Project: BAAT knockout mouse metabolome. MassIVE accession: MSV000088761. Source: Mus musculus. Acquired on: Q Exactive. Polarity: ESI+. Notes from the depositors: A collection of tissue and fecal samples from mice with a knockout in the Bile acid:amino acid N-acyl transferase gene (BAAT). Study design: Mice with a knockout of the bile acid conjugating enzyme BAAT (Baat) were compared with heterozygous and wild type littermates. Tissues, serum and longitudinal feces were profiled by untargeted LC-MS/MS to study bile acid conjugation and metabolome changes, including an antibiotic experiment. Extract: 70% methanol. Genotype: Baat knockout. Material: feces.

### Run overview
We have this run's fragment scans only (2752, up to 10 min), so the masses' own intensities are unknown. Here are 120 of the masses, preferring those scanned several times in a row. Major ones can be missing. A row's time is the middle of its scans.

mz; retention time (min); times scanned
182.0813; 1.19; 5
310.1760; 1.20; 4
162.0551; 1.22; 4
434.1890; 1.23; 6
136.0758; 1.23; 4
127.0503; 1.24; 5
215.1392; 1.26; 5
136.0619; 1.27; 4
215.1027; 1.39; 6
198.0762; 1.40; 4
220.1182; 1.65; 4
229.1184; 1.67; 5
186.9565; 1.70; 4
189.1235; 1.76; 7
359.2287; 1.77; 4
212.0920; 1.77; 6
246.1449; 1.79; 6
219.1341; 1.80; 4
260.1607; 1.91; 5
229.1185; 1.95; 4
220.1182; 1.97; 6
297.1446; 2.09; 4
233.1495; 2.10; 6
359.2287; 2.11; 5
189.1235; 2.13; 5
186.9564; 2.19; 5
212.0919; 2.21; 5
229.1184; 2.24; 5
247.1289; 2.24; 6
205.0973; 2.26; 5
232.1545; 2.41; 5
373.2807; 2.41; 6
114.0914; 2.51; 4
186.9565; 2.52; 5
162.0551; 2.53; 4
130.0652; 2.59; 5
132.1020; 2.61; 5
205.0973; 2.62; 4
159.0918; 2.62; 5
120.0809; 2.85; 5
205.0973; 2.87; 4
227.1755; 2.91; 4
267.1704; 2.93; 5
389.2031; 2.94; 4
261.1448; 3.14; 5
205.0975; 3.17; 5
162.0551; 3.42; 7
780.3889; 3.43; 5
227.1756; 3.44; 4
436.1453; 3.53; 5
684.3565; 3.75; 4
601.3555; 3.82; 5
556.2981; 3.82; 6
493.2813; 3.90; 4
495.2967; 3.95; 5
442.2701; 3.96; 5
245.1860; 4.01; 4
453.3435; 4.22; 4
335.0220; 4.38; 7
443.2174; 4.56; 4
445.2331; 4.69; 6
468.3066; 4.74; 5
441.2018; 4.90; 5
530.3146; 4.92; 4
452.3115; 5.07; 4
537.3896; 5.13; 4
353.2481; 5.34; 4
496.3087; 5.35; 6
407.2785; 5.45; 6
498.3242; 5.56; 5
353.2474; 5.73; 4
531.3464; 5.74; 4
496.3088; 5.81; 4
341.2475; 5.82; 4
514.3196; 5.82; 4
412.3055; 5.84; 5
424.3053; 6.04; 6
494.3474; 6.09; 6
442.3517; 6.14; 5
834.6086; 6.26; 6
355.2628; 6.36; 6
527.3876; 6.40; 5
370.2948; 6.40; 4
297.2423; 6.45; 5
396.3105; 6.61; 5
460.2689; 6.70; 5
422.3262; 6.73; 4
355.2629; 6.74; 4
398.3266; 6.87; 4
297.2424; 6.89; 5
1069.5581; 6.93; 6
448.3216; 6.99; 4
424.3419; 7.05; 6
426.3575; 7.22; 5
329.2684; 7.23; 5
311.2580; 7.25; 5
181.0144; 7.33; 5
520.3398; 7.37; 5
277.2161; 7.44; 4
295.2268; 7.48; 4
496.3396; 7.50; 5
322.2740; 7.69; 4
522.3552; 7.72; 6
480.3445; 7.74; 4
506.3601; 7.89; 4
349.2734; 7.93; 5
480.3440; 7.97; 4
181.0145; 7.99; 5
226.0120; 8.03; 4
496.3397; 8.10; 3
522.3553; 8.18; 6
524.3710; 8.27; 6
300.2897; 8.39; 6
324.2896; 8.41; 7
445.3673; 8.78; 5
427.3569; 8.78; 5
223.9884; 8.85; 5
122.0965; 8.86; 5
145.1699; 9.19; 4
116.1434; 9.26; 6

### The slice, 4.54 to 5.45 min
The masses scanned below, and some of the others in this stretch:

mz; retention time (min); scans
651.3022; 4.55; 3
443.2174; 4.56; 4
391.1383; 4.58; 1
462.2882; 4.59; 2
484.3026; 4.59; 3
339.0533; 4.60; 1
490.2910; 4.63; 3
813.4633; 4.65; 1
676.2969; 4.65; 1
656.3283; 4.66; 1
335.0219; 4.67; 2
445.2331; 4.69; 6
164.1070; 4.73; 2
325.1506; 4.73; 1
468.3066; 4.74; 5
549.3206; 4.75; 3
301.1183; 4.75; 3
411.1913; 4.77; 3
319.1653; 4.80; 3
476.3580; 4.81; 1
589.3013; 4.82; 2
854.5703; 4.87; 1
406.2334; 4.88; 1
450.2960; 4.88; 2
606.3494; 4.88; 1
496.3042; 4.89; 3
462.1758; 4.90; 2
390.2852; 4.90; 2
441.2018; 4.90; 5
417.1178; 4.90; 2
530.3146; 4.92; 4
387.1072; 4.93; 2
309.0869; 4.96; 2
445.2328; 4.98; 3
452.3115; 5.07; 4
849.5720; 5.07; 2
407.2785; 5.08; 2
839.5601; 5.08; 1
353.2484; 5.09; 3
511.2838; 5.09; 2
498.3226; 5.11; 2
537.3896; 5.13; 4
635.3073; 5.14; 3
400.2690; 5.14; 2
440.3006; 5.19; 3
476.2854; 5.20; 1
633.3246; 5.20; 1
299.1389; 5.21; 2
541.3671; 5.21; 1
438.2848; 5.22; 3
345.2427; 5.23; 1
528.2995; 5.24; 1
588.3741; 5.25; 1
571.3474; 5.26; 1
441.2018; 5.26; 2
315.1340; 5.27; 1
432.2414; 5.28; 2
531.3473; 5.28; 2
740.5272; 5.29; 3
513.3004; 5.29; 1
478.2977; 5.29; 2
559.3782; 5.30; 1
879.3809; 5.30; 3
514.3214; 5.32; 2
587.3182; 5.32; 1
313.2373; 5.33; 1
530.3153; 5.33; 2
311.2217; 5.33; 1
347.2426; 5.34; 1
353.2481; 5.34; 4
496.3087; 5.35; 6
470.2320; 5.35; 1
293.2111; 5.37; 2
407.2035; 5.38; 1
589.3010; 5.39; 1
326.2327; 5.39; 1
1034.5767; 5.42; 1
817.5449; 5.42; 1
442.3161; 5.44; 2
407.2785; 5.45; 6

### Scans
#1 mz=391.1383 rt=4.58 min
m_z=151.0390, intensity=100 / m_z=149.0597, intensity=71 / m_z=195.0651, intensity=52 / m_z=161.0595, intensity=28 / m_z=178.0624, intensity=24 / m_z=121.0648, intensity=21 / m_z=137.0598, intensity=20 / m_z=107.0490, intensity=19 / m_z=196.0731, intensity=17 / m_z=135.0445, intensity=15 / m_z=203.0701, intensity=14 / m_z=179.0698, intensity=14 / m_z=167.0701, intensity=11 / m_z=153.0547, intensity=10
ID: C20H23O8+; most likely C20H22O8 as [M+H]+. No structure assigned. (p = 0.81).
Assigned peaks: 203.0701 C12H11O3+; 196.0731 C10H12O4+•; 195.0651 C10H11O4+; 179.0698 C10H11O3+; 178.0624 C10H10O3+•; 167.0701 C9H11O3+; 161.0595 C10H9O2+; 153.0547 C8H9O3+; 151.0390 C8H7O3+; 149.0597 C9H9O2+; 137.0598 C8H9O2+; 135.0445 C8H7O2+; 121.0648 C8H9O+; 107.0490 C7H7O+

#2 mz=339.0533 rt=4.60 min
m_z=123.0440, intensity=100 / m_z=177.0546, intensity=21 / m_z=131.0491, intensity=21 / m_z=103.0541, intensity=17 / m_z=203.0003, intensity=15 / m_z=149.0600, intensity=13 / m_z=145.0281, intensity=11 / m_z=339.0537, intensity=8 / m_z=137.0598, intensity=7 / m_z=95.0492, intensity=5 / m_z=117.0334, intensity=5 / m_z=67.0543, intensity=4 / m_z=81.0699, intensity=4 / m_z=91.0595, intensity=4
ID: C15H15O7S+; most likely C15H14O7S as [M+H]+. No structure assigned. (p = 0.72).
Assigned peaks: 339.0537 C15H15O7S+ (precursor); 203.0003 C7H7O5S+; 177.0546 C10H9O3+; 149.0600 C9H9O2+; 145.0281 C9H5O2+; 137.0598 C8H9O2+; 131.0491 C9H7O+; 123.0440 C7H7O2+; 117.0334 C8H5O+; 103.0541 C8H7+; 95.0492 C6H7O+; 67.0543 C5H7+
Chance of each structure for C15H14O7S [M+H]+: O=S(=O)(O)Oc1cc(C2CCc3ccc(O)cc3O2)ccc1O (in silico) (5%); O=S(=O)(O)Oc1cccc(C2Oc3cc(O)ccc3CC2O)c1 (5%); O=S(=O)(O)Oc1ccc2c(c1)OC(c1ccc(O)c(O)c1)CC2 (in silico) (4%); something else (86%)

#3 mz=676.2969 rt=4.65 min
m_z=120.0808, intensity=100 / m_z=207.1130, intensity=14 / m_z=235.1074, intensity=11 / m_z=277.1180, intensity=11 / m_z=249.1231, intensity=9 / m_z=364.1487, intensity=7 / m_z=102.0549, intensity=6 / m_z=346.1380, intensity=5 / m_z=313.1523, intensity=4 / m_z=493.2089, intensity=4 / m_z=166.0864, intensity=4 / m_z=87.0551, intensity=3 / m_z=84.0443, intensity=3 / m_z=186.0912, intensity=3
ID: C35H42N5O9+; most likely C35H41N5O9 as [M+H]+. No structure assigned. (p = 0.98). Likely class: Carboxylic acids and derivatives.
Assigned peaks: 493.2089 C26H29N4O6+; 277.1180 C14H17N2O4+; 249.1231 C13H17N2O3+; 235.1074 C12H15N2O3+; 207.1130 C11H15N2O2+; 120.0808 C8H10N+; 102.0549 C4H8NO2+
Chance of each structure for C35H41N5O9 [M+H]+: NC(Cc1ccccc1)C(=O)NC(CCC(=O)O)C(=O)NC(CO)C(=O)NC(Cc1ccccc1)C(=O)NC(Cc1ccccc1)C(=O)O (in silico) (19%); NC(CO)C(=O)NC(Cc1ccccc1)C(=O)NC(CCC(=O)O)C(=O)NC(Cc1ccccc1)C(=O)NC(Cc1ccccc1)C(=O)O (in silico) (3%); something else (78%)

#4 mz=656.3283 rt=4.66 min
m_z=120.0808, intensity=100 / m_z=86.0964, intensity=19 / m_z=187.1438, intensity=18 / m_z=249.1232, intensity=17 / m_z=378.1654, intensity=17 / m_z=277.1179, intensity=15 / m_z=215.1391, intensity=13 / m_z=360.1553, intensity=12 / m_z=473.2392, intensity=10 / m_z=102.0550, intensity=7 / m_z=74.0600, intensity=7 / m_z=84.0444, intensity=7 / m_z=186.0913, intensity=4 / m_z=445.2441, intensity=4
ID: C33H46N5O9+; most likely C33H45N5O9 as [M+H]+. No structure assigned. (p = 0.99).
Assigned peaks: 473.2392 C24H33N4O6+; 378.1654 C18H24N3O6+; 360.1553 C18H22N3O5+; 277.1179 C14H17N2O4+; 249.1232 C13H17N2O3+; 215.1391 C10H19N2O3+; 187.1438 C9H19N2O2+; 186.0913 C12H12NO+; 120.0808 C8H10N+; 102.0550 C4H8NO2+; 86.0964 C5H12N+; 84.0444 C4H6NO+; 74.0600 C3H8NO+
Chance of each structure for C33H45N5O9 [M+H]+: CCC(C)C(NC(=O)C(NC(=O)C(CCC(=O)O)NC(=O)C(N)Cc1ccccc1)C(C)O)C(=O)NC(Cc1ccccc1)C(=O)O (in silico) (7%); CC(C)CC(NC(=O)C(NC(=O)C(CCC(=O)O)NC(=O)C(N)Cc1ccccc1)C(C)O)C(=O)NC(Cc1ccccc1)C(=O)O (in silico) (6%); something else (87%)

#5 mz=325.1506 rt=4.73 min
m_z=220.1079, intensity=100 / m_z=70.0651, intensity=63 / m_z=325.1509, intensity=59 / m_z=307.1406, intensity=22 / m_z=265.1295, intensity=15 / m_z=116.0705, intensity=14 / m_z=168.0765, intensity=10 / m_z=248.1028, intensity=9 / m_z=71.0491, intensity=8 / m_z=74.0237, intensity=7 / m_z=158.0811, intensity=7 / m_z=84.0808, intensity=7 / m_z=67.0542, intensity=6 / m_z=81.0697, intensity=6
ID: C14H21N4O5+; most likely C14H20N4O5 as [M+H]+. No structure assigned. (p = 0.97). Likely class: Carboxylic acids and derivatives.
Assigned peaks: 325.1509 C14H21N4O5+ (precursor); 307.1406 C14H19N4O4+ (loss of H2O); 265.1295 C12H17N4O3+ (loss of C2H4O2); 248.1028 C12H14N3O3+ (loss of C2H7NO2); 220.1079 C11H14N3O2+; 168.0765 C7H10N3O2+; 158.0811 C7H12NO3+; 116.0705 C5H10NO2+; 84.0808 C5H10N+; 81.0697 C6H9+; 74.0237 C2H4NO2+; 71.0491 C4H7O+; 70.0651 C4H8N+; 67.0542 C5H7+

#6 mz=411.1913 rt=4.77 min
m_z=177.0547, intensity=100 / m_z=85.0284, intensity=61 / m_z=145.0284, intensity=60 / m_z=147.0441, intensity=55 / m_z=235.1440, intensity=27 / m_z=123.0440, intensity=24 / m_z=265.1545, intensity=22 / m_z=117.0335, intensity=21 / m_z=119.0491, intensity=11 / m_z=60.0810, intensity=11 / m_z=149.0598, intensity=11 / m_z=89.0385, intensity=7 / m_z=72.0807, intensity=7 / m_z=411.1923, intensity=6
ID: C23H27N2O5+; most likely C23H26N2O5 as [M+H]+. No structure assigned. (p = 0.99). Likely class: Cinnamic acids and derivatives.
Assigned peaks: 411.1923 C23H27N2O5+ (precursor); 265.1545 C14H21N2O3+; 235.1440 C13H19N2O2+; 177.0547 C10H9O3+; 149.0598 C9H9O2+; 147.0441 C9H7O2+; 145.0284 C9H5O2+; 123.0440 C7H7O2+; 119.0491 C8H7O+; 117.0335 C8H5O+; 89.0385 C7H5+; 85.0284 C4H5O2+; 72.0807 C4H10N+; 60.0810 C3H10N+
Chance of each structure for C23H26N2O5 [M+H]+: COc1cc(C=CC(=O)NCCCCNC(=O)C=Cc2ccc(O)cc2)ccc1O (46%); Coumaroyl feruloylputrescine, COc1cc(C=CC(=O)N(CCCCN)C(=O)C=Cc2ccc(O)cc2)ccc1O (7%); something else (47%)

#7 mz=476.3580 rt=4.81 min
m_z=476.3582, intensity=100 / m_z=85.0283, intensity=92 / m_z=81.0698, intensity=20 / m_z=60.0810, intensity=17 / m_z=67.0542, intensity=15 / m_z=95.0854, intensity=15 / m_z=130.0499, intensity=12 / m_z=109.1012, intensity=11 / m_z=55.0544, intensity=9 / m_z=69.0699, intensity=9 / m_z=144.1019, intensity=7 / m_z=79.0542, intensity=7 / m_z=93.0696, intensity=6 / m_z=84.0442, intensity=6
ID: Tentatively the lipid CAR 18:0;O3 (C25H49NO7, [M+H]+). (p = 0.80).
Assigned peaks: 476.3582 C25H50NO7+ (precursor); 144.1019 C7H14NO2+; 130.0499 C5H8NO3+; 109.1012 C8H13+; 95.0854 C7H11+; 93.0696 C7H9+; 85.0283 C4H5O2+; 84.0442 C4H6NO+; 81.0698 C6H9+; 79.0542 C6H7+; 69.0699 C5H9+; 67.0542 C5H7+; 60.0810 C3H10N+; 55.0544 C4H7+

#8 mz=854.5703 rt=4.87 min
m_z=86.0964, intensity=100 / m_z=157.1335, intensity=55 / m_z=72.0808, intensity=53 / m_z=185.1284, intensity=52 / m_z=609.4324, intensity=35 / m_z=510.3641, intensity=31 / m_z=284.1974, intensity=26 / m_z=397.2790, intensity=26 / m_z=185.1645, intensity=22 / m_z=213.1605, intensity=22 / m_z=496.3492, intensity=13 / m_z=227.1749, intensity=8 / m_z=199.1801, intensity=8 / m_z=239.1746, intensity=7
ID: C41H76N9O10+; most likely C41H75N9O10 as [M+H]+. No structure assigned. (p = 0.95).
Assigned peaks: 397.2790 C19H41O8+; 284.1974 C14H26N3O3+; 239.1746 C13H23N2O2+; 227.1749 C12H23N2O2+; 213.1605 C11H21N2O2+; 199.1801 C11H23N2O+; 185.1645 C10H21N2O+; 185.1284 C9H17N2O2+; 157.1335 C8H17N2O+; 86.0964 C5H12N+; 72.0808 C4H10N+

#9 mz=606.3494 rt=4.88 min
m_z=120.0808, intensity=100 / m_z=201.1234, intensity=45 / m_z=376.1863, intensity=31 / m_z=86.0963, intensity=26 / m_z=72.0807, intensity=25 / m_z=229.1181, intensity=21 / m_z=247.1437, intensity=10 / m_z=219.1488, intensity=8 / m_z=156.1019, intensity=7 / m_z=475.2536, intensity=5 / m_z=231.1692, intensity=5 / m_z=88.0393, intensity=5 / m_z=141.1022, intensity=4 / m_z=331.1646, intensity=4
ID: C30H48N5O8+; most likely C30H47N5O8 as [M+H]+. No structure assigned. (p = 0.98). Likely class: Carboxylic acids and derivatives.
Assigned peaks: 475.2536 C24H35N4O6+; 376.1863 C19H26N3O5+; 331.1646 C18H23N2O4+; 247.1437 C14H19N2O2+; 229.1181 C10H17N2O4+; 219.1488 C13H19N2O+; 201.1234 C9H17N2O3+; 156.1019 C8H14NO2+; 141.1022 C7H13N2O+; 120.0808 C8H10N+; 88.0393 C3H6NO2+; 86.0963 C5H12N+; 72.0807 C4H10N+

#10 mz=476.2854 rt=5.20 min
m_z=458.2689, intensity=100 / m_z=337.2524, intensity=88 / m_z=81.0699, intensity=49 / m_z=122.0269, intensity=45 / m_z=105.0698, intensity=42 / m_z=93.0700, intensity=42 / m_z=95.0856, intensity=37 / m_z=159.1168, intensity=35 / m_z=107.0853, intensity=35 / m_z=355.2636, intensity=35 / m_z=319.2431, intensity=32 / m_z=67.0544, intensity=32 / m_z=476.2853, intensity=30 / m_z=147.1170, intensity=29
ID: Fragments with one fitting formula: 159.1168 C12H15+, 147.1170 C11H15+, 107.0853 C8H11+, 105.0698 C8H9+, 95.0856 C7H11+, 93.0700 C7H9+, 81.0699 C6H9+, 67.0544 C5H7+. No formula scored well. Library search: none.

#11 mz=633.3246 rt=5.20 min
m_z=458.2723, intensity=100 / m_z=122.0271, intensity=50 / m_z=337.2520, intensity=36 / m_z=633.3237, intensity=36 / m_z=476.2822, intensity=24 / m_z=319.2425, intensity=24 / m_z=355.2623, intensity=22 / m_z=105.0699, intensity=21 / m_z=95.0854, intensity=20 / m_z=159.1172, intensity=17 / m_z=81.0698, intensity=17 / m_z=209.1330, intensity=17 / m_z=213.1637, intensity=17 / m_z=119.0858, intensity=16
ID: Ion formula probably C33H46N4NaO7+. This ion alone may not settle the call. (p = 0.66).
Assigned peaks: 633.3237 C33H46N4NaO7+ (precursor); 355.2623 C24H35O2+; 337.2520 C24H33O+; 319.2425 C24H31+; 213.1637 C16H21+; 209.1330 C16H17+; 159.1172 C12H15+; 119.0858 C9H11+; 105.0699 C8H9+; 95.0854 C7H11+; 81.0698 C6H9+

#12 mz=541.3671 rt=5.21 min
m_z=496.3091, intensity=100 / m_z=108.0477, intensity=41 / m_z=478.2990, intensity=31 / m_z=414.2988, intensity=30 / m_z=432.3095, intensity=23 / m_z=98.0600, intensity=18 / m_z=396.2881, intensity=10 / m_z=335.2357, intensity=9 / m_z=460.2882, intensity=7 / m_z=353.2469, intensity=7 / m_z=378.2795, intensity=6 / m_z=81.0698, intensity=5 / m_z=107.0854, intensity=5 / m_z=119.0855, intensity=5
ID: Ion formula probably C29H53N2O5S+. This ion alone may not settle the call. (p = 0.62).
Assigned peaks: 496.3091 C27H46NO5S+ (loss of C2H7N); 478.2990 C27H44NO4S+; 460.2882 C27H42NO3S+; 432.3095 C26H42NO4+; 414.2988 C26H40NO3+; 378.2795 C26H36NO+; 353.2469 C16H37N2O4S+; 335.2357 C16H35N2O3S+; 119.0855 C9H11+; 108.0477 C3H10NOS+; 107.0854 C8H11+; 98.0600 C5H8NO+; 81.0698 C6H9+

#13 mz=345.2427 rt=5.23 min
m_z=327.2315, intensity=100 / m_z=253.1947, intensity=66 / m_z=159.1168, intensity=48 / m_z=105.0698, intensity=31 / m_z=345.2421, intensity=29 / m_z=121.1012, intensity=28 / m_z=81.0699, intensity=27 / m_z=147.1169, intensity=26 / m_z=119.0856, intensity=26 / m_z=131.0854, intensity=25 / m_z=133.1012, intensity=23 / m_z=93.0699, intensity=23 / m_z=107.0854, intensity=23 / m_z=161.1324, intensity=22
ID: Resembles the [M+H]+ spectrum of pregnenolone (CC(=O)C1CCC2C3CC=C4CC(O)CCC4(C)C3CCC12C, m/z 317.2475); the precursor differs by +CO. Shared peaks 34, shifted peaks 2. So [M+H]+ of C22H32O3. The link is tentative.
Assigned peaks: 345.2421 C22H33O3+ (precursor); 327.2315 C22H31O2+ (loss of H2O); 161.1324 C12H17+; 159.1168 C12H15+; 147.1169 C11H15+; 133.1012 C10H13+; 131.0854 C10H11+; 121.1012 C9H13+; 119.0856 C9H11+; 107.0854 C8H11+; 105.0698 C8H9+; 93.0699 C7H9+; 81.0699 C6H9+

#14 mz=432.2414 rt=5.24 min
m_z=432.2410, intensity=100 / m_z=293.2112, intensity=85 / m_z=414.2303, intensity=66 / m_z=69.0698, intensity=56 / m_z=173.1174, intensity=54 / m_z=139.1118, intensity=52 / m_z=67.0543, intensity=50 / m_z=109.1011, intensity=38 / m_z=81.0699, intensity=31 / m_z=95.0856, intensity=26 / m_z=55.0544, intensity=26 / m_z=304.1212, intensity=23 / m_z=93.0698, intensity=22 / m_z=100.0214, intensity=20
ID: Ion formula probably C21H38NO6S+. This scan alone may not settle the call. (p = 0.72).
Assigned peaks: 432.2410 C21H38NO6S+ (precursor); 414.2303 C21H36NO5S+ (loss of H2O); 304.1212 C13H22NO5S+; 293.2112 C18H29O3+; 173.1174 C9H17O3+; 139.1118 C9H15O+; 109.1011 C8H13+; 100.0214 C4H6NS+; 95.0856 C7H11+; 93.0698 C7H9+; 81.0699 C6H9+; 69.0698 C5H9+; 67.0543 C5H7+; 55.0544 C4H7+

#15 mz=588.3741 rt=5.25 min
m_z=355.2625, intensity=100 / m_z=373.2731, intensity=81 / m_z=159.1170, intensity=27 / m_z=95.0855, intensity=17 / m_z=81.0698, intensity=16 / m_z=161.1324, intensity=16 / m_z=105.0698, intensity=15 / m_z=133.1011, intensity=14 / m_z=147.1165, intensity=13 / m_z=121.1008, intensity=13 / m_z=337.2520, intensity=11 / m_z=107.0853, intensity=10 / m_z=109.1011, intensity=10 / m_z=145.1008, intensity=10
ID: Ion formula C30H54NO10+; adduct and structure open. Much of the strong signal is not assigned to this ion.

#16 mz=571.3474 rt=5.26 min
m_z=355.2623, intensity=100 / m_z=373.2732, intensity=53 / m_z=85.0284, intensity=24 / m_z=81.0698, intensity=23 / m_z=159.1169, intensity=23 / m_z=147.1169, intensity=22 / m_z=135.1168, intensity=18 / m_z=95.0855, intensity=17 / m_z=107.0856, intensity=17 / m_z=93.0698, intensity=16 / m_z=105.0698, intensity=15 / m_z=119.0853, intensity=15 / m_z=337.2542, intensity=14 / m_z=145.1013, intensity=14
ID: C30H51O10+; most likely C30H50O10 as [M+H]+. No structure assigned. (p = 0.92). Likely class: Steroids and steroid derivatives.
Assigned peaks: 373.2732 C24H37O3+; 159.1169 C12H15+; 147.1169 C11H15+; 145.1013 C11H13+; 135.1168 C10H15+; 119.0853 C9H11+; 107.0856 C8H11+; 105.0698 C8H9+; 95.0855 C7H11+; 93.0698 C7H9+; 85.0284 C4H5O2+; 81.0698 C6H9+
Chance of each structure for C30H50O10 [M+H]+: CC(CCC(=O)O)C1CCC2C3C(O)C(O)C4CC(OC5OC(CO)C(O)C(O)C5O)CCC4(C)C3CCC12C (10%); CC(CCC(=O)O)C1CCC2C3C(O)C(OC4OC(CO)C(O)C(O)C4O)C4CC(O)CCC4(C)C3CCC12C (in silico) (6%); something else (84%)

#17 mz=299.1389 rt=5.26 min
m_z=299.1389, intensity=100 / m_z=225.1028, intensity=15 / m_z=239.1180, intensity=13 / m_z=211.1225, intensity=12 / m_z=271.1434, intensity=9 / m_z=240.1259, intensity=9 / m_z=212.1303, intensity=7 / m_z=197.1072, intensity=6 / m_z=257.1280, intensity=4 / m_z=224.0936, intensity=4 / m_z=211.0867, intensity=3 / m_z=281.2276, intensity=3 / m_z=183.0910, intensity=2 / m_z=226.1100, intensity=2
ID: C17H19N2O3+; most likely C17H18N2O3 as [M+H]+. No structure assigned. (p = 0.77).
Assigned peaks: 299.1389 C17H19N2O3+ (precursor); 271.1434 C16H19N2O2+ (loss of CO); 257.1280 C15H17N2O2+ (loss of C2H2O); 240.1259 C15H16N2O+•; 239.1180 C15H15N2O+ (loss of C2H4O2); 226.1100 C14H14N2O+•; 225.1028 C14H13N2O+ (loss of C3H6O2); 224.0936 C14H12N2O+•; 212.1303 C14H16N2+•; 211.1225 C14H15N2+ (loss of C3H4O3); 211.0867 C13H11N2O+ (loss of C4H8O2); 197.1072 C13H13N2+; 183.0910 C12H11N2+

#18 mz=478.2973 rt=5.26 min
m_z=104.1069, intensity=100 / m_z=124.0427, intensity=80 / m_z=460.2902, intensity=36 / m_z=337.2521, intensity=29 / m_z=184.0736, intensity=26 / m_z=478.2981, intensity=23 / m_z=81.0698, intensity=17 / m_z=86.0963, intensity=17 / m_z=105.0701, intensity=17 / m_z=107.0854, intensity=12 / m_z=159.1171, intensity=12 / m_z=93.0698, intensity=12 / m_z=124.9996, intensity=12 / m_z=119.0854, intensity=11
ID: Ion formula probably C27H44NO4S+. This scan alone may not settle the call. (p = 0.69).
Assigned peaks: 478.2981 C27H44NO4S+ (precursor); 337.2521 C24H33O+; 159.1171 C12H15+; 124.0427 C3H10NO2S+; 119.0854 C9H11+; 107.0854 C8H11+; 105.0701 C8H9+; 104.1069 C5H14NO+; 93.0698 C7H9+; 86.0963 C5H12N+; 81.0698 C6H9+

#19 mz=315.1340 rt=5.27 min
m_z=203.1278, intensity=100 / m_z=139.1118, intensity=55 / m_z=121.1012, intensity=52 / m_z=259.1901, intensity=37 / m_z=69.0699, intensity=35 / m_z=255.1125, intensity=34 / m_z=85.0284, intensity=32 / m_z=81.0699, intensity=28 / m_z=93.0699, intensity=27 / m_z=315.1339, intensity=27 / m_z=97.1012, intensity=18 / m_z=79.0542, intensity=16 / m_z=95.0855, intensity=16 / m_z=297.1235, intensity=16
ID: C17H19N2O4+; most likely C17H18N2O4 as [M+H]+. No structure assigned. This scan alone may not settle the call. (p = 0.76).
Assigned peaks: 315.1339 C17H19N2O4+ (precursor); 297.1235 C17H17N2O3+ (loss of H2O); 255.1125 C15H15N2O2+ (loss of C2H4O2); 139.1118 C9H15O+; 121.1012 C9H13+; 97.1012 C7H13+; 95.0855 C7H11+; 93.0699 C7H9+; 85.0284 C4H5O2+; 81.0699 C6H9+; 79.0542 C6H7+; 69.0699 C5H9+
Chance of each structure for C17H18N2O4 [M+H]+: C=CC1=C(C)C(=O)NC1=Cc1[nH]c(C=O)c(CCC(=O)O)c1C (9%); C=CC1=C(C)C(=Cc2[nH]c(C=O)c(CCC(=O)O)c2C)NC1=O (5%); something else (86%)

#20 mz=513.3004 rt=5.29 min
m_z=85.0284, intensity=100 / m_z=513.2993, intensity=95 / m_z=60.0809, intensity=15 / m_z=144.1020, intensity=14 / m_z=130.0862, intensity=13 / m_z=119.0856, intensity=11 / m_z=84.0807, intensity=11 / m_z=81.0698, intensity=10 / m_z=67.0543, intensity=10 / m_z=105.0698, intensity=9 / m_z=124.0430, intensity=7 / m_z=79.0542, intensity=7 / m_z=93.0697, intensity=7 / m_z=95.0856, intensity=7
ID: Fragments with one fitting formula: 144.1020 C7H14NO2+, 130.0862 C6H12NO2+, 119.0856 C9H11+, 105.0698 C8H9+, 95.0856 C7H11+, 93.0697 C7H9+, 85.0284 C4H5O2+, 84.0807 C5H10N+, 81.0698 C6H9+, 79.0542 C6H7+, 67.0543 C5H7+, 60.0809 C3H10N+. No formula scored well. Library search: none.

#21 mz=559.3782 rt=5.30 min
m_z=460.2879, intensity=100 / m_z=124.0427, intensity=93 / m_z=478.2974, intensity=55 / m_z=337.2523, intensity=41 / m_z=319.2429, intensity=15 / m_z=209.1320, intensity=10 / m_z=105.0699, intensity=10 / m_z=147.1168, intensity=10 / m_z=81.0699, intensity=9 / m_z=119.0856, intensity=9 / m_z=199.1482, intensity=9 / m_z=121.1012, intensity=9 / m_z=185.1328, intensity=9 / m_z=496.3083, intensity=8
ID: C29H55N2O6S+; most likely C29H51NO6S as [M+NH4]+. No structure assigned. (p = 0.89). Likely class: Steroids and steroid derivatives.
Assigned peaks: 496.3083 C27H46NO5S+; 478.2974 C27H44NO4S+; 460.2879 C27H42NO3S+; 337.2523 C16H37N2O3S+; 199.1482 C15H19+; 185.1328 C14H17+; 147.1168 C11H15+; 124.0427 C3H10NO2S+; 121.1012 C9H13+; 119.0856 C9H11+; 105.0699 C8H9+; 81.0699 C6H9+

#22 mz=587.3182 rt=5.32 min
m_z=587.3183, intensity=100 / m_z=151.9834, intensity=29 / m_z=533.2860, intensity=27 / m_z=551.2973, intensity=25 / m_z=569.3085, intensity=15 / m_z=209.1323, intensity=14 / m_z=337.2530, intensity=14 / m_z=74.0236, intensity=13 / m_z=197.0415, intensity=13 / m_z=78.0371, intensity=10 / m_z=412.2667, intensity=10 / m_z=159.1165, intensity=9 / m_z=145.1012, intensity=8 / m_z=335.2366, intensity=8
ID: Ion formula probably C31H48NaO9+. This scan alone may not settle the call. (p = 0.78).
Assigned peaks: 587.3183 C31H48NaO9+ (precursor); 569.3085 C31H46NaO8+ (loss of H2O); 337.2530 C24H33O+; 335.2366 C24H31O+; 209.1323 C16H17+; 197.0415 C7H10NaO5+; 159.1165 C12H15+; 145.1012 C11H13+

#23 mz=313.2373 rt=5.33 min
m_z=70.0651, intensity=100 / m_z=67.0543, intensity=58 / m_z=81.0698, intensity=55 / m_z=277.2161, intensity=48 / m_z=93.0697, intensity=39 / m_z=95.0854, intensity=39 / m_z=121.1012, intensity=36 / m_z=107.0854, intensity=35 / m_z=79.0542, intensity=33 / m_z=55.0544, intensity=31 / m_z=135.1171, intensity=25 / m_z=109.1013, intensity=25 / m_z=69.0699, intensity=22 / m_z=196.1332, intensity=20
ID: Neutral losses: 2 H2O to 277.2161. Fragments with one fitting formula: 135.1171 C10H15+, 121.1012 C9H13+, 109.1013 C8H13+, 107.0854 C8H11+, 95.0854 C7H11+, 93.0697 C7H9+, 81.0698 C6H9+, 79.0542 C6H7+, 70.0651 C4H8N+, 69.0699 C5H9+, 67.0543 C5H7+, 55.0544 C4H7+. No formula scored well. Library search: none.

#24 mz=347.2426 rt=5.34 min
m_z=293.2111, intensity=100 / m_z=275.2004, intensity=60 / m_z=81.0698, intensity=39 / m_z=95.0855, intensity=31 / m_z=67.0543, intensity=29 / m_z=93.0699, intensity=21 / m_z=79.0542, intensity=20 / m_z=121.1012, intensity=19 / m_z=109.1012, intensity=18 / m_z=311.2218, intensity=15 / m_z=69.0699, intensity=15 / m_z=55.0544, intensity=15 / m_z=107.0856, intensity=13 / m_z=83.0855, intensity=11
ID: C18H35O6+; most likely C18H34O6 as [M+H]+. No structure assigned. (p = 0.98). Likely class: Fatty Acyls.
Assigned peaks: 311.2218 C18H31O4+ (loss of 2 H2O); 293.2111 C18H29O3+ (loss of 3 H2O); 275.2004 C18H27O2+; 121.1012 C9H13+; 109.1012 C8H13+; 107.0856 C8H11+; 95.0855 C7H11+; 93.0699 C7H9+; 83.0855 C6H11+; 81.0698 C6H9+; 79.0542 C6H7+; 69.0699 C5H9+; 67.0543 C5H7+; 55.0544 C4H7+

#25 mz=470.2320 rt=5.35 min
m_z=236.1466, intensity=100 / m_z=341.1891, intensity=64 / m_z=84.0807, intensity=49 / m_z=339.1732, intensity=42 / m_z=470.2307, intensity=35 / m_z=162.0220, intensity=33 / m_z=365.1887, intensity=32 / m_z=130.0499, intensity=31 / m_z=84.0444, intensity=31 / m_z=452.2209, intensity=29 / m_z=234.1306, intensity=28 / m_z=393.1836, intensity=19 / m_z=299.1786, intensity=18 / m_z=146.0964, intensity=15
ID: Ion formula probably C22H36N3O6S+. (p = 0.69). Likely class: Carboxylic acids and derivatives.
Assigned peaks: 470.2307 C22H36N3O6S+ (precursor); 452.2209 C22H34N3O5S+ (loss of H2O); 393.1836 C20H29N2O4S+ (loss of C2H7NO2); 365.1887 C19H29N2O3S+; 341.1891 C17H29N2O3S+; 339.1732 C17H27N2O3S+; 299.1786 C15H27N2O2S+; 236.1466 C14H22NS+; 234.1306 C14H20NS+; 162.0220 C5H8NO3S+; 146.0964 C10H12N+; 130.0499 C5H8NO3+; 84.0807 C5H10N+; 84.0444 C4H6NO+

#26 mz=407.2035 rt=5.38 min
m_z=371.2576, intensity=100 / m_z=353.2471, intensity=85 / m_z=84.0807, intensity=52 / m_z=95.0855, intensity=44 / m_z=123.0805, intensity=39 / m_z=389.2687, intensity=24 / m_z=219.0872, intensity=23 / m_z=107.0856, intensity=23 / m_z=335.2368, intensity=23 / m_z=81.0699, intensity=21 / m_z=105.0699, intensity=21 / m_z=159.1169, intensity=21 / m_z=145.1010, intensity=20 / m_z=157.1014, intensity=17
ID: C18H35N2O4S2+; most likely C18H34N2O4S2 as [M+H]+. No structure assigned. (p = 0.75).
Assigned peaks: 335.2368 C16H35N2O3S+ (loss of C2OS); 219.0872 C10H19OS2+; 159.1169 C12H15+; 157.1014 C12H13+; 145.1010 C11H13+; 123.0805 C8H11O+; 107.0856 C8H11+; 105.0699 C8H9+; 95.0855 C7H11+; 84.0807 C5H10N+; 81.0699 C6H9+

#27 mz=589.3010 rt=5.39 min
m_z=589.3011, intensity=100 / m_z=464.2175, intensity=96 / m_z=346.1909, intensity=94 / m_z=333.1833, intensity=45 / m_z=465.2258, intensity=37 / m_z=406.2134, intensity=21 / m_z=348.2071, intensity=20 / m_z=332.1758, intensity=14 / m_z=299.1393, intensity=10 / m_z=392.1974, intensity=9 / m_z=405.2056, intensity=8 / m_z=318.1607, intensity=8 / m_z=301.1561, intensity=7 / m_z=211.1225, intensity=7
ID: C33H41N4O6+; most likely C33H40N4O6 as [M+H]+. No structure assigned. (p = 0.84). Likely class: Tetrapyrroles and derivatives.
Assigned peaks: 589.3011 C33H41N4O6+ (precursor); 464.2175 C26H30N3O5+; 405.2056 C26H29O4+; 392.1974 C23H26N3O3+; 348.2071 C22H26N3O+; 346.1909 C22H24N3O+; 333.1833 C21H23N3O+•; 332.1758 C21H22N3O+; 318.1607 C20H20N3O+; 299.1393 C17H19N2O3+; 211.1225 C14H15N2+
Chance of each structure for C33H40N4O6 [M+H]+: CC=C1C(=CC2=NC(=Cc3[nH]c(CC4NC(=O)C(CC)=C4C)c(C)c3CCC(=O)O)C(CCC(=O)O)=C2C)NC(=O)C1C (in silico) (10%); something else (90%)

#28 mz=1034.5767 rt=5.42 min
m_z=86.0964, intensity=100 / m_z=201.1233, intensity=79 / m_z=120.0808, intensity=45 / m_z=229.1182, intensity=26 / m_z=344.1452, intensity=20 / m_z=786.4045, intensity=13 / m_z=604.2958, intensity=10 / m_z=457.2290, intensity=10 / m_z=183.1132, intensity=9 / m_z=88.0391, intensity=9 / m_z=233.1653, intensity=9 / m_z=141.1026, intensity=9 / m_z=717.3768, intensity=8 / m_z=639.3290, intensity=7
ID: Ion formula probably C49H80N9O15+. (p = 0.59).
Assigned peaks: 717.3768 C30H53N8O12+; 233.1653 C14H21N2O+; 229.1182 C10H17N2O4+; 201.1233 C9H17N2O3+; 183.1132 C9H15N2O2+; 141.1026 C7H13N2O+; 120.0808 C8H10N+; 88.0391 C3H6NO2+; 86.0964 C5H12N+

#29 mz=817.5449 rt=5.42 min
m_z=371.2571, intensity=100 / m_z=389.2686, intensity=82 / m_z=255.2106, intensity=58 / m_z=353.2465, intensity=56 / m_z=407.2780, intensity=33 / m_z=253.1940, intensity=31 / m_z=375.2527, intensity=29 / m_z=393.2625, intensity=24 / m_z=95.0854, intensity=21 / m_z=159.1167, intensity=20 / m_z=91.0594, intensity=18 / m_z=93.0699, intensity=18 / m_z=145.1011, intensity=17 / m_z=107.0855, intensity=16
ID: Fragments with one fitting formula: 159.1167 C12H15+, 145.1011 C11H13+, 107.0855 C8H11+, 95.0854 C7H11+, 93.0699 C7H9+. No formula scored well. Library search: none.

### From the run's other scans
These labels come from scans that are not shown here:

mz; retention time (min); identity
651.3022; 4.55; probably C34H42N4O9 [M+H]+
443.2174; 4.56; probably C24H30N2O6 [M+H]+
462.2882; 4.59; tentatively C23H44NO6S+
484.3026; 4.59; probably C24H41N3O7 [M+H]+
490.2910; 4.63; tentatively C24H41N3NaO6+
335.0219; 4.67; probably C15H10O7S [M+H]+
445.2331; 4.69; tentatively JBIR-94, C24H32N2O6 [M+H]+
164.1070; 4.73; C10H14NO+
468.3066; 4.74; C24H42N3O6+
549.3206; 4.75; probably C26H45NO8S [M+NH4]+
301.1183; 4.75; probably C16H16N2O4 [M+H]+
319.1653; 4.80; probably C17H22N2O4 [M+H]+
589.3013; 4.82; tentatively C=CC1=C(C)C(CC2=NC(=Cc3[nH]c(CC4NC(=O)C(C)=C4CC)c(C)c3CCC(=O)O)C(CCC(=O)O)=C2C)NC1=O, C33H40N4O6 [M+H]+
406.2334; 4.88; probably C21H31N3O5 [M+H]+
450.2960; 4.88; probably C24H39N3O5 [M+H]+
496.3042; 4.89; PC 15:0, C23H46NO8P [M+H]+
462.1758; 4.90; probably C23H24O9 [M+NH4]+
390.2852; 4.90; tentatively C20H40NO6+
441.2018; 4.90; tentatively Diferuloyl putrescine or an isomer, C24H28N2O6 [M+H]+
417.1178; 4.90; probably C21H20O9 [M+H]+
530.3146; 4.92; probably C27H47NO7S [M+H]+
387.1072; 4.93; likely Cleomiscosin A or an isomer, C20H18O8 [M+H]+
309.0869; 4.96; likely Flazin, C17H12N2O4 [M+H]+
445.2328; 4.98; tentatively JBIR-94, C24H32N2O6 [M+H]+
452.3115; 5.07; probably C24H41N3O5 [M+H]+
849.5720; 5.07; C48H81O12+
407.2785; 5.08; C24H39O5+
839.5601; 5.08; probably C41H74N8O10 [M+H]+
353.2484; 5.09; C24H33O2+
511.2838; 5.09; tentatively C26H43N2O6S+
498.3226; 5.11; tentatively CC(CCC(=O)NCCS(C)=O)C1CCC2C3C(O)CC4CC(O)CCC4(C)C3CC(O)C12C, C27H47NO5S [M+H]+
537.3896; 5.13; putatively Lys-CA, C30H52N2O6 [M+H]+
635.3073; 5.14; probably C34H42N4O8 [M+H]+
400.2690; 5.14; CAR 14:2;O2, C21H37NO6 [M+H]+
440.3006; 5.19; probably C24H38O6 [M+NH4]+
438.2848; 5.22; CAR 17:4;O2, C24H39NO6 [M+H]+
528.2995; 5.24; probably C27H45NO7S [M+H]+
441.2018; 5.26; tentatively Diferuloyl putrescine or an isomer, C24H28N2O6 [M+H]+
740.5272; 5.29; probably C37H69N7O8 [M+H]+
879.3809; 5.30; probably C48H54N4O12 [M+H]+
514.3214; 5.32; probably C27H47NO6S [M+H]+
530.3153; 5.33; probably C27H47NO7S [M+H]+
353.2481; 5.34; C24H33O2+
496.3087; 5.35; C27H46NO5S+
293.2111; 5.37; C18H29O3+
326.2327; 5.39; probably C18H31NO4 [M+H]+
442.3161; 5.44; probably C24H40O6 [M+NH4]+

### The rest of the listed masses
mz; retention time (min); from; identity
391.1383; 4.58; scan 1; probably C20H22O8 [M+H]+
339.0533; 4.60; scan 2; probably C15H14O7S [M+H]+
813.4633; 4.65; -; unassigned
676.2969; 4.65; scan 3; probably C35H41N5O9 [M+H]+
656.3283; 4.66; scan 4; probably C33H45N5O9 [M+H]+
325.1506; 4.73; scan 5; probably C14H20N4O5 [M+H]+
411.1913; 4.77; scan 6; probably C23H26N2O5 [M+H]+
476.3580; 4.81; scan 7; tentatively CAR 18:0;O3, C25H49NO7 [M+H]+
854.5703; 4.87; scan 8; probably C41H75N9O10 [M+H]+
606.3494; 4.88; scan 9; probably C30H47N5O8 [M+H]+
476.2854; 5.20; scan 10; unassigned
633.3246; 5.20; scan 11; tentatively C33H46N4NaO7+
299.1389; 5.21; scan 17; probably C17H18N2O3 [M+H]+
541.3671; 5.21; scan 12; tentatively C29H53N2O5S+
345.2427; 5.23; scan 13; probably C22H32O3 [M+H]+
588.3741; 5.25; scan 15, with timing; probably [M+NH4]+ of the molecule that gives 571.3474 (C30H50O10)
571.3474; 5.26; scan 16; probably C30H50O10 [M+H]+
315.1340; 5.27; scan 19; probably C17H18N2O4 [M+H]+
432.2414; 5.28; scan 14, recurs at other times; tentatively C21H38NO6S+ (perhaps background, or a peak's tail)
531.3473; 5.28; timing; probably [M+NH4]+ of the molecule that gives 514.3214 (C27H47NO6S)
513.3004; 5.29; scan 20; unassigned
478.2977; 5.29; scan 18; tentatively C27H44NO4S+
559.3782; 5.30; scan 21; probably C29H51NO6S [M+NH4]+
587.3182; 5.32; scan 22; tentatively C31H48NaO9+
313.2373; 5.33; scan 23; unassigned
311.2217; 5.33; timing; probably [M+H-2H2O]+ of the molecule that gives 347.2426 (C18H34O6)
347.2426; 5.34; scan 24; probably C18H34O6 [M+H]+
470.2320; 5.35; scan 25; tentatively C22H36N3O6S+
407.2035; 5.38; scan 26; probably C18H34N2O4S2 [M+H]+
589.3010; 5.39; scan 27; probably C33H40N4O6 [M+H]+
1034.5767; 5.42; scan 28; tentatively C49H80N9O15+
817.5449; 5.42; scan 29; unassigned
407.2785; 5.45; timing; probably [M+H-H2O]+ of the molecule that gives 442.3161 (C24H40O6)

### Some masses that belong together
- At 5.26 min, 2 masses probably come from one molecule, C30H50O10: 571.3474 [M+H]+ and 588.3741 [M+NH4]+.
- At 5.32 min, 2 masses probably come from one molecule, C27H47NO6S: 514.3214 [M+H]+ and 531.3473 [M+NH4]+.
- At 5.34 min, 2 masses probably come from one molecule, C18H34O6: 347.2426 [M+H]+ and 311.2217 [M+H-2H2O]+.
- At 5.44 min, 2 masses probably come from one molecule, C24H40O6: 442.3161 [M+NH4]+ and 407.2785 [M+H-H2O]+.